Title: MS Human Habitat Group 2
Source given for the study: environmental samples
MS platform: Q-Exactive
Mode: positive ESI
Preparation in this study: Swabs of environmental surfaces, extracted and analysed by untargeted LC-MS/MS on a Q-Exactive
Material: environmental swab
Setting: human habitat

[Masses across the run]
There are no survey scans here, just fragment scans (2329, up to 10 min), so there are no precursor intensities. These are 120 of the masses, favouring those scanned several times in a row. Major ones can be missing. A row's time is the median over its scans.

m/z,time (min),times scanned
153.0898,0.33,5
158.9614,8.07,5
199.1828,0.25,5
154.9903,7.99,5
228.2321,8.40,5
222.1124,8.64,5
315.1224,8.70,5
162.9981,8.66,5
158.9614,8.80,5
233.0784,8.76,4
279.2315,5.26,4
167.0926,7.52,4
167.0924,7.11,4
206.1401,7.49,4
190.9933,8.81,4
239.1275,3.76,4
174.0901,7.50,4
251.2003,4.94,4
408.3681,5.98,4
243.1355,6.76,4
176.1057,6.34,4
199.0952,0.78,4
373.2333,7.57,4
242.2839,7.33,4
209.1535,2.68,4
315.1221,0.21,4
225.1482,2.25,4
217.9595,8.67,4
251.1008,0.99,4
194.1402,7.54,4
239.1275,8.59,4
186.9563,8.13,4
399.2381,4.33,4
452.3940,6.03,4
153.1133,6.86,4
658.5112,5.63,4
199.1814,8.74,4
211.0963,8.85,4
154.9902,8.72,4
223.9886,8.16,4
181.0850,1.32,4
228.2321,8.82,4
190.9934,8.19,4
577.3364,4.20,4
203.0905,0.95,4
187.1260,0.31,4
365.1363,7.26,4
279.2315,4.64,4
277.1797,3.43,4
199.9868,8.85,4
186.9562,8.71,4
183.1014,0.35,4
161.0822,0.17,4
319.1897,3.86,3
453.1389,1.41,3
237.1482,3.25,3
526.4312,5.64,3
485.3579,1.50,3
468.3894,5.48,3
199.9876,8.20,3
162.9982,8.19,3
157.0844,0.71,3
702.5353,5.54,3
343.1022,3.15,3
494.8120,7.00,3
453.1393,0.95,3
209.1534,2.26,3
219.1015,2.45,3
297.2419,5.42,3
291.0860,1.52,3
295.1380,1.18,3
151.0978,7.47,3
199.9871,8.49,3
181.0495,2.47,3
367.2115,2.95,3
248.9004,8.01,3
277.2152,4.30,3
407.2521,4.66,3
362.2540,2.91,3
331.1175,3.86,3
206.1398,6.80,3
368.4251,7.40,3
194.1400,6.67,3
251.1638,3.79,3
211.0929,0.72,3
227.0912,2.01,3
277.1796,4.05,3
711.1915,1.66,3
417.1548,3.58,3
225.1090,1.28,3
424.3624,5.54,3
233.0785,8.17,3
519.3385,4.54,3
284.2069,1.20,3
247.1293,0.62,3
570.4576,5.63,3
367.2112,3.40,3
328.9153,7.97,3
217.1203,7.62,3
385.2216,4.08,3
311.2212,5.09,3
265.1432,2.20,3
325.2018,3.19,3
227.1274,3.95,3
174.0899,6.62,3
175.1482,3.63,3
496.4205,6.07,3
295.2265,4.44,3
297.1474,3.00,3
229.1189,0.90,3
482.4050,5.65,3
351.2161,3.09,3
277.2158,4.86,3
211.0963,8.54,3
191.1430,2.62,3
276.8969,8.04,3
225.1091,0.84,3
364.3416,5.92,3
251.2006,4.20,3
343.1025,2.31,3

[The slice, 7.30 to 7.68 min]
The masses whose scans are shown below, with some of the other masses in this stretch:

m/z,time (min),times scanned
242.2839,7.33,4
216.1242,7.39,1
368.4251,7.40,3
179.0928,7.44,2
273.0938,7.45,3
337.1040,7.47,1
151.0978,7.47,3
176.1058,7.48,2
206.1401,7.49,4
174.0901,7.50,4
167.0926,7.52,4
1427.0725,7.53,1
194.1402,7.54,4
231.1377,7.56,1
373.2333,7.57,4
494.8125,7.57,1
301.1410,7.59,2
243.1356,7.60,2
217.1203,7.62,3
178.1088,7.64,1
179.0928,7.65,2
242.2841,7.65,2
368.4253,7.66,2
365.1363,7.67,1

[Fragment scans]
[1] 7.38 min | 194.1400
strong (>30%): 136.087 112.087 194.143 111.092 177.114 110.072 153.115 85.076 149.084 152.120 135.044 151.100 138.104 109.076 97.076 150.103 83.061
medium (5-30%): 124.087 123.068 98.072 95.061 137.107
Losses from the precursor: NH3 to 177.114. Formula candidates: C9H16N5+, score 0.83. The first would be C9H15N5 as [M+H]+. Assuming C9H16N5+: assigned product ions: 150.103 C8H12N3+, 137.107 C8H13N2+, 136.087 C7H10N3+, 124.087 C6H10N3+, 112.087 C5H10N3+, 111.092 C6H11N2+, 110.072 C5H8N3+, 109.076 C6H9N2+, 98.072 C4H8N3+, 97.076 C5H9N2+, 95.061 C5H7N2+, 85.076 C4H9N2+, 83.061 C4H7N2+. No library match.

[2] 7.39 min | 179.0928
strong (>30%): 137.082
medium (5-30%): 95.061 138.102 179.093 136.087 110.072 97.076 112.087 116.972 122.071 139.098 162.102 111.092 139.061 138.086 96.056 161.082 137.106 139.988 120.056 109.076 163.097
C8H11N4O+; most likely C8H10N4O as [M+H]+. No structure assigned.
Annotated peaks:
179.093: C8H11N4O+ precursor
161.082: C8H9N4+ (H2O lost)
139.061: C5H7N4O+ (C3H4 lost)
137.082: C6H9N4+ (C2H2O lost)
136.087: C7H10N3+ (HNCO lost)
122.071: C6H8N3+ (C2H3NO lost)
120.056: C6H6N3+ (C2H5NO lost)
112.087: C5H10N3+ (C3HNO lost)
111.092: C6H11N2+ (C2N2O lost)
110.072: C5H8N3+ (C3H3NO lost)
109.076: C6H9N2+ (C2H2N2O lost)
97.076: C5H9N2+ (C3H2N2O lost)
96.056: C4H6N3+ (C4H5NO lost)
95.061: C5H7N2+ (C3H4N2O lost)

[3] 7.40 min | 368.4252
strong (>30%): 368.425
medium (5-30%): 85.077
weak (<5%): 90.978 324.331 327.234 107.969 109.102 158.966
Tentative composition C25H54N+. This scan alone may not settle the call.

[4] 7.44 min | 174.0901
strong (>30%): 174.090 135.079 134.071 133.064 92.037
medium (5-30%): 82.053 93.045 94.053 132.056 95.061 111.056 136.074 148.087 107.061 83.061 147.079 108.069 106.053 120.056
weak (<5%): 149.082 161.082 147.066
Fragments with one fitting formula: 161.082 C8H9N4+, 147.066 C7H7N4+, 134.071 C7H8N3+, 132.056 C7H6N3+, 120.056 C6H6N3+, 107.061 C6H7N2+. No confident formula. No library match.

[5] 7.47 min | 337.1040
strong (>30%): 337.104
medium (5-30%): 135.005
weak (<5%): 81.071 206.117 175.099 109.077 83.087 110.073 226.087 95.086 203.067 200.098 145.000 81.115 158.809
Tentative composition C18H18NaO5+.
Annotated peaks:
337.104: C18H18NaO5+ precursor
203.067: C10H12NaO3+ (C8H6O2 lost)
135.005: C5H4NaO3+
95.086: C7H11+
81.071: C6H9+

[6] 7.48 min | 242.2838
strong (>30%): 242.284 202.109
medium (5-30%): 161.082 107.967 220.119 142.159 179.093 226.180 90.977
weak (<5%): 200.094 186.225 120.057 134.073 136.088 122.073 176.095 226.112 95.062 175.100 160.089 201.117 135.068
Tentative composition C16H36N+.

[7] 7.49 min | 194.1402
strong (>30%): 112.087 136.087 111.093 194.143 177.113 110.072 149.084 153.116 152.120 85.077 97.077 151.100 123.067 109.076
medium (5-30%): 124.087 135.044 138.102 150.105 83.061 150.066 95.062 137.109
Losses from the precursor: NH3 to 177.113. Fragments with one fitting formula: 138.102 C7H12N3+, 136.087 C7H10N3+, 124.087 C6H10N3+, 110.072 C5H8N3+, 109.076 C6H9N2+, 97.077 C5H9N2+, 85.077 C4H9N2+, 83.061 C4H7N2+. Commonly read as 110.072 (histidine immonium), though other structures fit. No confident formula. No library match.

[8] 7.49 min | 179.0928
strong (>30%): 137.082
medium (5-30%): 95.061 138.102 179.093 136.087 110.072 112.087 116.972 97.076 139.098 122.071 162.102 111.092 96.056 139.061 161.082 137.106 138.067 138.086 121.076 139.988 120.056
C8H11N4O+; most likely C8H10N4O as [M+H]+. No structure assigned.
Annotated peaks:
179.093: C8H11N4O+ precursor
161.082: C8H9N4+ (H2O lost)
139.061: C5H7N4O+ (C3H4 lost)
138.067: C6H8N3O+ (C2H3N lost)
137.082: C6H9N4+ (C2H2O lost)
136.087: C7H10N3+ (HNCO lost)
122.071: C6H8N3+ (C2H3NO lost)
121.076: C7H9N2+ (CH2N2O lost)
120.056: C6H6N3+ (C2H5NO lost)
112.087: C5H10N3+ (C3HNO lost)
111.092: C6H11N2+ (C2N2O lost)
110.072: C5H8N3+ (C3H3NO lost)
97.076: C5H9N2+ (C3H2N2O lost)
96.056: C4H6N3+ (C4H5NO lost)
95.061: C5H7N2+ (C3H4N2O lost)

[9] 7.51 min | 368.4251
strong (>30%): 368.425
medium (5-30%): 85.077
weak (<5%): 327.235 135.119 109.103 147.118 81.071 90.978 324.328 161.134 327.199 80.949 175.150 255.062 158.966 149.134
Tentative composition C25H54N+. The call may need more than this one scan.

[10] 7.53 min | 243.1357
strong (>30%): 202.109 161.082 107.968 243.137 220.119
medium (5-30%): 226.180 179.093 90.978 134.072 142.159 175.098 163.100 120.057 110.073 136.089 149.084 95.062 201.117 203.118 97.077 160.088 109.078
Ion formula C12H15N6+; adduct and structure open. Another ion of the same compound would help confirm this.

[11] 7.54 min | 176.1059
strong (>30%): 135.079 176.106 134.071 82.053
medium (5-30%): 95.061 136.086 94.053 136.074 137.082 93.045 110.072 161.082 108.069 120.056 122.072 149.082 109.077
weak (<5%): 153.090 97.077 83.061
Fragments with one fitting formula: 161.082 C8H9N4+, 149.082 C7H9N4+, 137.082 C6H9N4+, 134.071 C7H8N3+, 122.072 C6H8N3+, 120.056 C6H6N3+, 110.072 C5H8N3+, 109.077 C6H9N2+. No confident formula. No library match.

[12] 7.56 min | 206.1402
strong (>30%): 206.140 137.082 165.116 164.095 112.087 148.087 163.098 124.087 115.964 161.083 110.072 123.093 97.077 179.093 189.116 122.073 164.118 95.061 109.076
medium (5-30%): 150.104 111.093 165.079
Tentative composition C10H16N5+.

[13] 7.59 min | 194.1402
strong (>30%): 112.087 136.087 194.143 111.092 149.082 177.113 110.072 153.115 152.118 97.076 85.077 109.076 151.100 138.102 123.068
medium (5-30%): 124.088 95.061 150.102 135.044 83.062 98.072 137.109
Losses from the precursor: NH3 to 177.113, C2H7N to 149.082. Formula candidates: C9H16N5+, score 0.88. The first would be C9H15N5 as [M+H]+. Assuming C9H16N5+: peaks explained: 152.118 C8H14N3+, 150.102 C8H12N3+, 149.082 C7H9N4+, 138.102 C7H12N3+, 136.087 C7H10N3+, 112.087 C5H10N3+, 111.092 C6H11N2+, 110.072 C5H8N3+, 109.076 C6H9N2+, 98.072 C4H8N3+, 97.076 C5H9N2+, 95.061 C5H7N2+, 85.077 C4H9N2+. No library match.

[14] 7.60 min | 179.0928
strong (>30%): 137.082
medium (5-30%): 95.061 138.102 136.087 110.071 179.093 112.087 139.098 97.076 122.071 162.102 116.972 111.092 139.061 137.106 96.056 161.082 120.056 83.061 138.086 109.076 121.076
C8H11N4O+; most likely C8H10N4O as [M+H]+. No structure assigned.
Annotated peaks:
179.093: C8H11N4O+ precursor
161.082: C8H9N4+ (H2O lost)
139.061: C5H7N4O+ (C3H4 lost)
137.082: C6H9N4+ (C2H2O lost)
136.087: C7H10N3+ (HNCO lost)
122.071: C6H8N3+ (C2H3NO lost)
121.076: C7H9N2+ (CH2N2O lost)
120.056: C6H6N3+ (C2H5NO lost)
112.087: C5H10N3+ (C3HNO lost)
111.092: C6H11N2+ (C2N2O lost)
110.071: C5H8N3+ (C3H3NO lost)
109.076: C6H9N2+ (C2H2N2O lost)
97.076: C5H9N2+ (C3H2N2O lost)
96.056: C4H6N3+ (C4H5NO lost)
95.061: C5H7N2+ (C3H4N2O lost)
83.061: C4H7N2+ (C4H4N2O lost)

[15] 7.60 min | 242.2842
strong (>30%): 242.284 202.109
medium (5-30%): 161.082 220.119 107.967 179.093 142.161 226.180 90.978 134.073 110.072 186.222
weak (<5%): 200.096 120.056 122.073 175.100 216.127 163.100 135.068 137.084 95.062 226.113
Tentative composition C16H36N+. Much of the strong signal is not assigned to this ion.

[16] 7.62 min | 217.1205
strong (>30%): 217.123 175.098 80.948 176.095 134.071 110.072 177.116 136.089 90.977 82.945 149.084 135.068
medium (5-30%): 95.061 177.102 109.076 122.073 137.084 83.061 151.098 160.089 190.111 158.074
Fragments with one fitting formula: 134.071 C7H8N3+, 110.072 C5H8N3+, 109.076 C6H9N2+, 95.061 C5H7N2+, 83.061 C4H7N2+. Commonly read as 110.072 (histidine immonium), though other structures fit. No confident formula. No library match.

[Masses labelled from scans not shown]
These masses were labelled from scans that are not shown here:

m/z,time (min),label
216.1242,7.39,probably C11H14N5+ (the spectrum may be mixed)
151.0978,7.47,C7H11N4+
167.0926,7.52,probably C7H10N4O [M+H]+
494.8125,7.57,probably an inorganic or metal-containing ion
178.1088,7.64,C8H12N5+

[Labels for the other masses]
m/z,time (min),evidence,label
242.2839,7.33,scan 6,tentatively C16H36N+
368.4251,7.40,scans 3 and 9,tentatively C25H54N+
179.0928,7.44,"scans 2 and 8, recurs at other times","probably C8H10N4O [M+H]+ (perhaps background, or a peak's tail)"
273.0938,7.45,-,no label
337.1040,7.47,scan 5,tentatively C18H18NaO5+
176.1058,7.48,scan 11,no label
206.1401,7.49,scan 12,tentatively C10H16N5+
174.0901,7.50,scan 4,no label
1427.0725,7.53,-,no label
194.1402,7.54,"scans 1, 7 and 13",no label
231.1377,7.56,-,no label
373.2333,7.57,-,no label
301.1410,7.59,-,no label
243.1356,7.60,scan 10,probably C12H15N6+
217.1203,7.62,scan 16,no label
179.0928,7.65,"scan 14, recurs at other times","probably C8H10N4O [M+H]+ (perhaps background, or a peak's tail)"
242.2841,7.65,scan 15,tentatively C16H36N+ (the spectrum may be mixed)
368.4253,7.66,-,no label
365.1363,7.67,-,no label